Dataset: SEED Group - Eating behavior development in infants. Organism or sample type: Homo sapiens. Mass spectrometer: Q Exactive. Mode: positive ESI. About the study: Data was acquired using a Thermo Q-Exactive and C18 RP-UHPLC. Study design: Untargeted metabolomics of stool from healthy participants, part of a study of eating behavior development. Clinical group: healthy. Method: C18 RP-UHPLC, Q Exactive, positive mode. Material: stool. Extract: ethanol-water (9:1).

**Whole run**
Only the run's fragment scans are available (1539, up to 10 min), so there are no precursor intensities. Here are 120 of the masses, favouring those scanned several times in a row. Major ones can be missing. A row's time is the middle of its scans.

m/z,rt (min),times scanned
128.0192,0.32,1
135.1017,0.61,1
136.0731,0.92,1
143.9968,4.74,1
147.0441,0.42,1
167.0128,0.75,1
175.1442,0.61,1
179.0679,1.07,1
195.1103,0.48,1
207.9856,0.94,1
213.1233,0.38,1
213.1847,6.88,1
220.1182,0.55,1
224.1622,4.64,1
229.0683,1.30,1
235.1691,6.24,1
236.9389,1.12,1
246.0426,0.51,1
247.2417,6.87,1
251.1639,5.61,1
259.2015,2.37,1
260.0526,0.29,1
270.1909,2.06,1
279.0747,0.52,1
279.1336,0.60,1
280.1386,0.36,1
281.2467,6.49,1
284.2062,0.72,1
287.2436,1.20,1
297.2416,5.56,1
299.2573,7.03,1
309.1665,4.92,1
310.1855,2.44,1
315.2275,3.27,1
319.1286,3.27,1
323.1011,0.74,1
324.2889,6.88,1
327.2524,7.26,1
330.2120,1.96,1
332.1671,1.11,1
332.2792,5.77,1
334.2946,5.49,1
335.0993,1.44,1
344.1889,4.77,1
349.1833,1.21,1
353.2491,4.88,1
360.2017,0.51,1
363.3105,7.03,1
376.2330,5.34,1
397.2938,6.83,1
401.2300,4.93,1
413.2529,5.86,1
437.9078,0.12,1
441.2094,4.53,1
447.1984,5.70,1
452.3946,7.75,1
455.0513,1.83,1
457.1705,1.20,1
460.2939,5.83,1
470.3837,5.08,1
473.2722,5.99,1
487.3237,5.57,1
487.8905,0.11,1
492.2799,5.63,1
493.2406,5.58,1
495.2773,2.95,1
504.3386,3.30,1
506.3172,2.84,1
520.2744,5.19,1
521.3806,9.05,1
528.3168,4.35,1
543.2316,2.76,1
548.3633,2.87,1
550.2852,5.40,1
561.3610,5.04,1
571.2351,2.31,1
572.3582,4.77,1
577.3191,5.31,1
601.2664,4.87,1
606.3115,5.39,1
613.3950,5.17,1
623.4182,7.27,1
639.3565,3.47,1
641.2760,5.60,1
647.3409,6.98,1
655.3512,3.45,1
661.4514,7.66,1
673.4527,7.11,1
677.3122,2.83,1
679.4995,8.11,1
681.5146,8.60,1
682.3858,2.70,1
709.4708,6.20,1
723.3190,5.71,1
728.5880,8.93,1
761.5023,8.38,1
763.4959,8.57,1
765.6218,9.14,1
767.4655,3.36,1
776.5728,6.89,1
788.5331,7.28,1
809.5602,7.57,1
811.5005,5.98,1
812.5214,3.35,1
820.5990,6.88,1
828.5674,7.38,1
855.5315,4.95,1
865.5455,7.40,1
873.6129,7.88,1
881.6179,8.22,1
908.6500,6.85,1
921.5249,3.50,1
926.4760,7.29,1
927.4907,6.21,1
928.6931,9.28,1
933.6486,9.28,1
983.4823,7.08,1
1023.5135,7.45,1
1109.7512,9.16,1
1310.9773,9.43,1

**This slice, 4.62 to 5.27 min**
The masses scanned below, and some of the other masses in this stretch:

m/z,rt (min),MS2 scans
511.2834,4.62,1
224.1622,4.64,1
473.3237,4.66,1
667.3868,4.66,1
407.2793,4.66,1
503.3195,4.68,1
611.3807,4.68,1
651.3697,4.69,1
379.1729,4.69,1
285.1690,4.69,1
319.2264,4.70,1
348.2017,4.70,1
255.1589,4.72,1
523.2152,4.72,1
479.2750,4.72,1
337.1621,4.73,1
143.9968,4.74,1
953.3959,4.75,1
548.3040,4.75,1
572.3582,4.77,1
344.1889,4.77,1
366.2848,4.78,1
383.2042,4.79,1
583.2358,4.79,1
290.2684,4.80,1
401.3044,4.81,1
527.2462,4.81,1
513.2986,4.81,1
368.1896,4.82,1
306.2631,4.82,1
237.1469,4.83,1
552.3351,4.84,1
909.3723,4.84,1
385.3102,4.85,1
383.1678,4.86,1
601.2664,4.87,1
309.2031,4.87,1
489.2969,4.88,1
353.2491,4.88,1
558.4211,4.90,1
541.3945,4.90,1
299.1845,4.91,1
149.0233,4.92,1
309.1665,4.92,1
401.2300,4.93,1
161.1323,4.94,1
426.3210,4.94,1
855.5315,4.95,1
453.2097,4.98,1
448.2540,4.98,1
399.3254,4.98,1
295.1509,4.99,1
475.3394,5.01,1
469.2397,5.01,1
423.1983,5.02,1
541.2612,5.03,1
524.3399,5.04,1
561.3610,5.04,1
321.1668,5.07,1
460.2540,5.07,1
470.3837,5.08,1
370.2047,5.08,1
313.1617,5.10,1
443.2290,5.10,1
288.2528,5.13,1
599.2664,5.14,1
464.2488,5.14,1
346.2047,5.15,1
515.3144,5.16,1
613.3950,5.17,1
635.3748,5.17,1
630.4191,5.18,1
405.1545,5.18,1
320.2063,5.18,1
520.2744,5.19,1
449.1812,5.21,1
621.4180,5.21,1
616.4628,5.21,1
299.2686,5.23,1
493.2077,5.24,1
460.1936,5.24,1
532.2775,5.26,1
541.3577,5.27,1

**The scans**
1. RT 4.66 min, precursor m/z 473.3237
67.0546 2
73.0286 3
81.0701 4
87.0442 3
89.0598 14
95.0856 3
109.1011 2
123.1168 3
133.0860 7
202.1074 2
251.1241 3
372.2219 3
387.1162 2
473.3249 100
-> Ion C27H46NaO5+, likely [M+Na]+ of C27H46O5; structure open.

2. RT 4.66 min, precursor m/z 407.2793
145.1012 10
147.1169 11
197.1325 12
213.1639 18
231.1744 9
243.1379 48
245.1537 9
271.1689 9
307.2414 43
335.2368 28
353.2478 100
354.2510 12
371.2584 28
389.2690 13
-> [M+H]+ of 3-alpha-7-beta-12-keto (C24H38O5); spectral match. C1C(O)C2C(CC(=O)C3(C)C(C(C)CCC(=O)O)CCC23)C2(C)CCC(O)CC12. Compound class: Steroids and steroid derivatives.

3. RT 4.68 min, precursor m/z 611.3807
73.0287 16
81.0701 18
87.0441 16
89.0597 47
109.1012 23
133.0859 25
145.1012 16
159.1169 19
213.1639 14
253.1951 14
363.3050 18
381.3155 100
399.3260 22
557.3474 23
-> The ion is C33H55O10+. Class: Steroids and steroid derivatives.

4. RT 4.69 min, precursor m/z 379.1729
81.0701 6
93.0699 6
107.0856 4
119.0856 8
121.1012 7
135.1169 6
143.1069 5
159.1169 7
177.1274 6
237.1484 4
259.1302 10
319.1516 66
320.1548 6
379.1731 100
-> Ion C18H28NaO7+, likely [M+Na]+ of C18H28O7; structure open.

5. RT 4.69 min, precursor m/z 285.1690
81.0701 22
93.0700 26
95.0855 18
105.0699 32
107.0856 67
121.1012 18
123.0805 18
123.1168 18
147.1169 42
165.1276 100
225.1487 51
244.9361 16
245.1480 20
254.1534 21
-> Ion C15H25O5+, likely [M+H]+ of C15H24O5; structure open.

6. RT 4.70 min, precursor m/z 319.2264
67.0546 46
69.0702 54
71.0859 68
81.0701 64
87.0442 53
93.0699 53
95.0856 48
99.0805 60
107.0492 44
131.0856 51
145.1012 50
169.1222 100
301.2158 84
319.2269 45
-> The ion is C20H31O3+.

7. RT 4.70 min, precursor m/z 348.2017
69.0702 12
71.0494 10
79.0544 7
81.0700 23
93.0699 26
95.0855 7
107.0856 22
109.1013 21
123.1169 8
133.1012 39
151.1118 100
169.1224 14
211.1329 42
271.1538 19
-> Ion C16H30NO7+, likely [M+NH4]+ of C16H26O7; structure open.

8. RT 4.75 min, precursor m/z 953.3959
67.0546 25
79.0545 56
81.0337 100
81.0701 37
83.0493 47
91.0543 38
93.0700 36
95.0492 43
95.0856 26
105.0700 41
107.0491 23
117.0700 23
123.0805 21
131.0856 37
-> Best ion formula, uncertain: C44H66NaO21+. Another ion of the same compound would help confirm this.

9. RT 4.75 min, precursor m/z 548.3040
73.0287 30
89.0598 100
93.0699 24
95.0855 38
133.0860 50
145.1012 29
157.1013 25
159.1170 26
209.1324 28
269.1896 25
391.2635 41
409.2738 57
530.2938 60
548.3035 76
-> The ion is C30H46NO6S+.

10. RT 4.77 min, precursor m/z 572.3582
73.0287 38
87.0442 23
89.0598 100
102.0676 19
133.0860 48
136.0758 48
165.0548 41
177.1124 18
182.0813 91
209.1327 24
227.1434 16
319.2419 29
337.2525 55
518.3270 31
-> Tyr-CA, CC(CCC(=O)NC(Cc1ccc(O)cc1)C(=O)O)C1CCC2C3C(O)CC4CC(O)CCC4(C)C3CC(O)C12C or a close isomer (C33H49NO7, [M+H]+).
Candidates for C33H49NO7 [M+H]+, with the chance of each:
  14% Tyr-CA, CC(CCC(=O)NC(Cc1ccc(O)cc1)C(=O)O)C1CCC2C3C(O)CC4CC(O)CCC4(C)C3CC(O)C12C
  86% other

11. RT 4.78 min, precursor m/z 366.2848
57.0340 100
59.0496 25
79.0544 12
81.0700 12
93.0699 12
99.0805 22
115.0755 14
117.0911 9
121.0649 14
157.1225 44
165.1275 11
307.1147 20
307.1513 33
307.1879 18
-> Ion C18H40NO6+, likely [M+NH4]+ of C18H36O6; structure open.
Candidates for C18H36O6 [M+NH4]+, with the chance of each:
  8% 1,5,9,13,17,21-hexaoxacyclotetracosane, C1COCCCOCCCOCCCOCCCOCCCOC1
  6% CC1COC(C)COC(C)COC(C)COC(C)COC(C)CO1
  4% C=CCOCC(C)OCC(C)OCC(C)OCC(C)OCC(C)O
  82% other

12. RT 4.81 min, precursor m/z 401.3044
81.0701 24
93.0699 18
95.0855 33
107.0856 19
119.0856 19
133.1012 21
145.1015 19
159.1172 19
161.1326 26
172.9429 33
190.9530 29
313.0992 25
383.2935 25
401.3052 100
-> Precursor loses H2O to 383.2935. The ion is C26H41O3+.

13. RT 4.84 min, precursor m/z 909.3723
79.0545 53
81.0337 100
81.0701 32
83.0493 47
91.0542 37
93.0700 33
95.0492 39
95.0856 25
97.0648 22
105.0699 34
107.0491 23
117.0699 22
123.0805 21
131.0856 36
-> Ion C42H62NaO20+, likely [M+Na]+ of C42H62O20; structure open. Another ion of the same compound would help confirm this.

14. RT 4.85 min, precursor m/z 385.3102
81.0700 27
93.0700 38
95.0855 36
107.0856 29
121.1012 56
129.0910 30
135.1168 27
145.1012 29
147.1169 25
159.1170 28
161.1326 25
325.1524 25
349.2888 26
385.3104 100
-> The ion is C26H41O2+. Class: Steroids and steroid derivatives.

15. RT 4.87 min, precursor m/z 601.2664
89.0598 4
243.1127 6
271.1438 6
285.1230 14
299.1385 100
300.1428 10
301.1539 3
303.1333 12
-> The ion is C33H37N4O7+. Class: Tetrapyrroles and derivatives.

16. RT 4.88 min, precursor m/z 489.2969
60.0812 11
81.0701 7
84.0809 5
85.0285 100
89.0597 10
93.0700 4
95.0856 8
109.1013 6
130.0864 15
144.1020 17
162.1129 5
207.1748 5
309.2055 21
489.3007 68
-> Fragments with one fitting formula: 144.1020 C7H14NO2+, 130.0864 C6H12NO2+, 89.0597 C4H9O2+, 85.0285 C4H5O2+, 60.0812 C3H10N+. Tentative formulas, best first: C27H41N2O6+ 0.17. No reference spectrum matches.

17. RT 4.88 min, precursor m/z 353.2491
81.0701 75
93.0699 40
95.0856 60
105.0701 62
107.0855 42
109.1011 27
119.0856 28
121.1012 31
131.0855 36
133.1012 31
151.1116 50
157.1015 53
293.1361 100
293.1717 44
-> Best ion formula, uncertain: C24H33O2+. This scan alone may not settle the call.

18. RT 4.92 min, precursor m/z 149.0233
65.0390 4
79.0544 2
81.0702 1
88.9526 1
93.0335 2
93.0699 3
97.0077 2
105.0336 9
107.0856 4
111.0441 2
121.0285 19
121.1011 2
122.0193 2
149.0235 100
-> The ion is C8H5O3+.

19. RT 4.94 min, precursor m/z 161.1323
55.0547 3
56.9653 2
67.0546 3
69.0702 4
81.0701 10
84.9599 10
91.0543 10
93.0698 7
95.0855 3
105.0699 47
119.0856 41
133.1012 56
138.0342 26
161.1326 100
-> The ion is C12H17+.
Candidates for C12H18O [M+H-H2O]+, with the chance of each:
  6% CC1(C)C2CC=C(C3(O)CC3)C1C2
  6% 2-ethenyl-6-ethylidenebicyclo[2.2.2]octan-2-ol, C=CC1(O)CC2CCC1C(=CC)C2
  88% other

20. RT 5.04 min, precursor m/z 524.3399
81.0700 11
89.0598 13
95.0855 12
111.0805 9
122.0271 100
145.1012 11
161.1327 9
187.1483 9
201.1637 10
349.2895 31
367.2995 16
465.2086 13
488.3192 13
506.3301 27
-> Ion C29H50NO5S+, likely [M+H]+ of C29H49NO5S; structure open. Class: Steroids and steroid derivatives.

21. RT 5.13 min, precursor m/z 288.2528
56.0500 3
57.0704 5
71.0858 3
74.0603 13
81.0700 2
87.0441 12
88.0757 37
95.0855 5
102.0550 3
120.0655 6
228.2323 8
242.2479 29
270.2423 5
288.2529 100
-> Precursor loses H2O to 270.2423, CH2O2 to 242.2479, C2H4O2 to 228.2323. Ion C16H34NO3+, likely [M+H]+ of C16H33NO3; structure open.
Candidates for C16H33NO3 [M+H]+, with the chance of each:
  25% 2-[dodecyl(2-hydroxyethyl)amino]acetic acid, CCCCCCCCCCCCN(CCO)CC(=O)O
  75% other

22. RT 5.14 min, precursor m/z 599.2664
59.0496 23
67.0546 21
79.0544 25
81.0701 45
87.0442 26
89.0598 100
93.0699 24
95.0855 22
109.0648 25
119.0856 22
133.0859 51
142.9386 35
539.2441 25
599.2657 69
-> Precursor loses C2H4O2 to 539.2441. Best ion formula, uncertain: C27H44NaO13+. Another ion of the same compound would help confirm this.

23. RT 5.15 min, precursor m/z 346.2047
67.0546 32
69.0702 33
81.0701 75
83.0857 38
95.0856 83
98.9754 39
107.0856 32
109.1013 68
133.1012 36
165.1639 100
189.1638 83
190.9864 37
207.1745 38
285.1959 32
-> The ion is C17H32NO4S+.

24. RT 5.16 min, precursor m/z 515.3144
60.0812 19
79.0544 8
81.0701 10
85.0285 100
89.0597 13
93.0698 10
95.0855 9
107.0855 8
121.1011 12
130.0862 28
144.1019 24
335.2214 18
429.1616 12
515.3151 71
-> Fragments with one fitting formula: 144.1019 C7H14NO2+, 130.0862 C6H12NO2+, 89.0597 C4H9O2+, 85.0285 C4H5O2+, 60.0812 C3H10N+. Tentative formulas, best first: C26H47N2O6S+ 0.68. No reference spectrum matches.

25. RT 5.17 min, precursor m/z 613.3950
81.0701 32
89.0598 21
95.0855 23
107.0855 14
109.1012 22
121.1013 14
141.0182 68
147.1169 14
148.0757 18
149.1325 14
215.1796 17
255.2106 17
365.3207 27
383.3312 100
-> Ion C33H57O10+, likely [M+H]+ of C33H56O10; structure open. Class: Steroids and steroid derivatives.

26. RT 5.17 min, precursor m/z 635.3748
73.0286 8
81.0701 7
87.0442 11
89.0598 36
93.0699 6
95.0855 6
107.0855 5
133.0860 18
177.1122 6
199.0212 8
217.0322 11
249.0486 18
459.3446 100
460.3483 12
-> Elutes with scan 25, and together they fit one molecule, C33H56O10, as [M+H]+ there and [M+Na]+ here. The ion is then C33H56NaO10+.

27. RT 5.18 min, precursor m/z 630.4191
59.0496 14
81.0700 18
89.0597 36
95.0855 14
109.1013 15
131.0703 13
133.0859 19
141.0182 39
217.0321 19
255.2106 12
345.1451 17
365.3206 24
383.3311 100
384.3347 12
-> Comes out with scan 25, and the two masses fit one molecule, C33H56O10, as [M+H]+ there and [M+NH4]+ here. That would make the ion C33H60NO10+.

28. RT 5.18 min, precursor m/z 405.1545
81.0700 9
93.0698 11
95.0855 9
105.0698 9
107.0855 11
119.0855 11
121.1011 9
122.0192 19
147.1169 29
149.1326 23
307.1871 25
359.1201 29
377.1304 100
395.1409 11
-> Best ion formula, uncertain: C16H30NaO8S+. This scan alone may not settle the call.

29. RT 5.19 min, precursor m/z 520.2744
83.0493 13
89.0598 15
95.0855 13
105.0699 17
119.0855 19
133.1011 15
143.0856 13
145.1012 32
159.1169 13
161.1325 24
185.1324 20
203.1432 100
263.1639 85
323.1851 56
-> Ion C24H42NO11+, likely [M+NH4]+ of C24H38O11; structure open. This scan alone may not settle the call.

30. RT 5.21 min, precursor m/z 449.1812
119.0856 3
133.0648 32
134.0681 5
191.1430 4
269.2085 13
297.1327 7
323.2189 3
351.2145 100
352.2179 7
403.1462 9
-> Ion C18H34NaO9S+, likely [M+Na]+ of C18H34O9S; structure open. Another ion of the same compound would help confirm this.

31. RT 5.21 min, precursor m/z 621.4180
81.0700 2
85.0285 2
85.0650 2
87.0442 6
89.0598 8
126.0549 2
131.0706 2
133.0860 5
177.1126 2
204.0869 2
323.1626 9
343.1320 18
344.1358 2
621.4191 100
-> Best ion formula, uncertain: C30H62NaO11+. This scan alone may not settle the call.

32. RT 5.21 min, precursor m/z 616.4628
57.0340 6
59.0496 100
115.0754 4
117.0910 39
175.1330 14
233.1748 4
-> Likely PPG (10), CC(O)COC(C)COC(C)COC(C)COC(C)COC(C)COC(C)COC(C)COC(C)COC(C)CO (C30H62O11, [M+NH4]+). Class: Organooxygen compounds.
Candidates for C30H62O11 [M+NH4]+, with the chance of each:
  81% PPG (10), CC(O)COC(C)COC(C)COC(C)COC(C)COC(C)COC(C)COC(C)COC(C)COC(C)CO
  6% CC(O)COC(C)COC(C)COC(C)COC(C)COCC(C)OCC(C)OCC(C)OCC(C)OCC(C)O
  13% other

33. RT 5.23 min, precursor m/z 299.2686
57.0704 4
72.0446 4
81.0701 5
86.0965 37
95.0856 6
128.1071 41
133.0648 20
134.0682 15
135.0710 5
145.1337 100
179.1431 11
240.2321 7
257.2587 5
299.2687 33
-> Ion C17H35N2O2+, likely [M+H]+ of C17H34N2O2; structure open.
Candidates for C17H34N2O2 [M+H]+, with the chance of each:
  17% CCCCCCCCCC(=O)NCCCCCNC(C)=O (in silico)
  83% other

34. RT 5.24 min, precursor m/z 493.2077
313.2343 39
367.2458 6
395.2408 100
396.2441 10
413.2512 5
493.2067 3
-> Best ion formula, uncertain: C20H38NaO10S+.

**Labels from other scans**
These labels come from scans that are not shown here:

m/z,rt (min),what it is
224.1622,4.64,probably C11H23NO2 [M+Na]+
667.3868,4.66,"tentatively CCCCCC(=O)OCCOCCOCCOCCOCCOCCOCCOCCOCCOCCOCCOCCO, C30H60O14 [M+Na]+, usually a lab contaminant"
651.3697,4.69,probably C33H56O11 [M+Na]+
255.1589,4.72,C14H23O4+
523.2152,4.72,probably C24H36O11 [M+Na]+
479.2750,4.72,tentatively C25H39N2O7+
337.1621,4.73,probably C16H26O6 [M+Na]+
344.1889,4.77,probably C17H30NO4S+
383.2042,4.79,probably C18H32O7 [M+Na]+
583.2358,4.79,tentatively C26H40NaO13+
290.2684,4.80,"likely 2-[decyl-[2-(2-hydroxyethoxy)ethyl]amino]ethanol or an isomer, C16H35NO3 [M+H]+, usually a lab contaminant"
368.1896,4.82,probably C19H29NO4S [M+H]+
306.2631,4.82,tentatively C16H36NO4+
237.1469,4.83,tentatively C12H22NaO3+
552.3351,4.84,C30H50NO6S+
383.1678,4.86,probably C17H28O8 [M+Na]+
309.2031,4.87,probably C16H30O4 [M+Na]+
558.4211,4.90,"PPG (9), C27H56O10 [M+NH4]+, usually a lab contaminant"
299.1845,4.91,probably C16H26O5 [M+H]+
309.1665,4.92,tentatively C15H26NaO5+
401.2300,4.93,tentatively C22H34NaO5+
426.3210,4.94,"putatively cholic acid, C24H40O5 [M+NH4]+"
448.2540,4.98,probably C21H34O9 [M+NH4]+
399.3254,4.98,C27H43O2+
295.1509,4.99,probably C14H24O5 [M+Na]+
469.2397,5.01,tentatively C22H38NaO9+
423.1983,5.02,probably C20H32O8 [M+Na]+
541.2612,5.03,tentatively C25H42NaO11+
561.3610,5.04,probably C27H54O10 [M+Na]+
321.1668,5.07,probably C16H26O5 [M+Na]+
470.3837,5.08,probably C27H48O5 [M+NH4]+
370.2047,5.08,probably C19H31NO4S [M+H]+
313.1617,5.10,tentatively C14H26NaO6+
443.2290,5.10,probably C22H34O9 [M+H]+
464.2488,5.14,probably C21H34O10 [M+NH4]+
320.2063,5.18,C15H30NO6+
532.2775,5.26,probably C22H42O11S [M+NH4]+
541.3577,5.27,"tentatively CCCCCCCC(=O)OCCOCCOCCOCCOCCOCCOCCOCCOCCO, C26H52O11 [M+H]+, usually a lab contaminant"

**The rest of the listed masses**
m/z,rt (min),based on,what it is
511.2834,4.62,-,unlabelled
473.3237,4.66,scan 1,probably C27H46O5 [M+Na]+
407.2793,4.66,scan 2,"putatively 3-alpha-7-beta-12-keto, C24H38O5 [M+H]+"
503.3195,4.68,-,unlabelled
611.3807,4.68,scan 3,C33H55O10+
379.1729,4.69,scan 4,probably C18H28O7 [M+Na]+
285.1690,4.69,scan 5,probably C15H24O5 [M+H]+
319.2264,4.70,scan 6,C20H31O3+
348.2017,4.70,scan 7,probably C16H26O7 [M+NH4]+
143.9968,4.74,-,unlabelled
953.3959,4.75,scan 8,tentatively C44H66NaO21+
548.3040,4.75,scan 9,C30H46NO6S+
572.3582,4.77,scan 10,"Tyr-CA or an isomer, C33H49NO7 [M+H]+"
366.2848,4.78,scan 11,probably C18H36O6 [M+NH4]+
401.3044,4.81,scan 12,C26H41O3+
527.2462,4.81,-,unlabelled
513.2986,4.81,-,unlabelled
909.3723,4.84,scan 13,probably C42H62O20 [M+Na]+
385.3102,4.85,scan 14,C26H41O2+
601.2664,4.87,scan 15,C33H37N4O7+
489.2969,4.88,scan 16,unlabelled
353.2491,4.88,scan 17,tentatively C24H33O2+
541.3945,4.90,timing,"probably [M+H]+ of the molecule that gives 558.4211 (PPG (9)), usually a lab contaminant"
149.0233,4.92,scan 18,C8H5O3+
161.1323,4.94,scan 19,C12H17+
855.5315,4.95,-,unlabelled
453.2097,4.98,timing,probably [M+Na]+ of the molecule that gives 448.2540 (C21H34O9)
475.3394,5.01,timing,probably [M+Na]+ of the molecule that gives 470.3837 (C27H48O5)
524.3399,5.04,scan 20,probably C29H49NO5S [M+H]+
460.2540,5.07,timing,probably [M+NH4]+ of the molecule that gives 443.2290 (C22H34O9)
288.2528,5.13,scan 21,probably C16H33NO3 [M+H]+
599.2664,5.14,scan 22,tentatively C27H44NaO13+
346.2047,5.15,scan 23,C17H32NO4S+
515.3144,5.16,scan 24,unlabelled
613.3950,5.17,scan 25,probably C33H56O10 [M+H]+
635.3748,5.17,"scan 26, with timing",probably [M+Na]+ of the molecule that gives 613.3950 (C33H56O10)
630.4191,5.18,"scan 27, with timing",probably [M+NH4]+ of the molecule that gives 613.3950 (C33H56O10)
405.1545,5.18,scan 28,tentatively C16H30NaO8S+
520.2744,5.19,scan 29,probably C24H38O11 [M+NH4]+
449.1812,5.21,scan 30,probably C18H34O9S [M+Na]+
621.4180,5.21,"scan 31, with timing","probably [M+Na]+ of the molecule that gives 616.4628 (likely PPG (10)), usually a lab contaminant"
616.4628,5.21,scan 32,"likely PPG (10), C30H62O11 [M+NH4]+, usually a lab contaminant"
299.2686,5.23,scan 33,probably C17H34N2O2 [M+H]+
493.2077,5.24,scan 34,tentatively C20H38NaO10S+
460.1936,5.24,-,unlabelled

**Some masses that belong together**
- At 4.90 min, 2 masses probably come from one molecule, PPG (9) (C27H56O10), usually a lab contaminant: 558.4211 [M+NH4]+ and 541.3945 [M+H]+.
- At 4.98 min, 2 masses probably come from one molecule, C21H34O9: 448.2540 [M+NH4]+ and 453.2097 [M+Na]+.
- At 5.08 min, 2 masses probably come from one molecule, C27H48O5: 470.3837 [M+NH4]+ and 475.3394 [M+Na]+.
- At 5.10 min, 2 masses probably come from one molecule, C22H34O9: 443.2290 [M+H]+ and 460.2540 [M+NH4]+.
- At 5.17 min, 3 masses probably come from one molecule, C33H56O10: 613.3950 [M+H]+, 635.3748 [M+Na]+ and 630.4191 [M+NH4]+.
- At 5.21 min, 2 masses probably come from one molecule, likely PPG (10) (C30H62O11), usually a lab contaminant: 616.4628 [M+NH4]+ and 621.4180 [M+Na]+.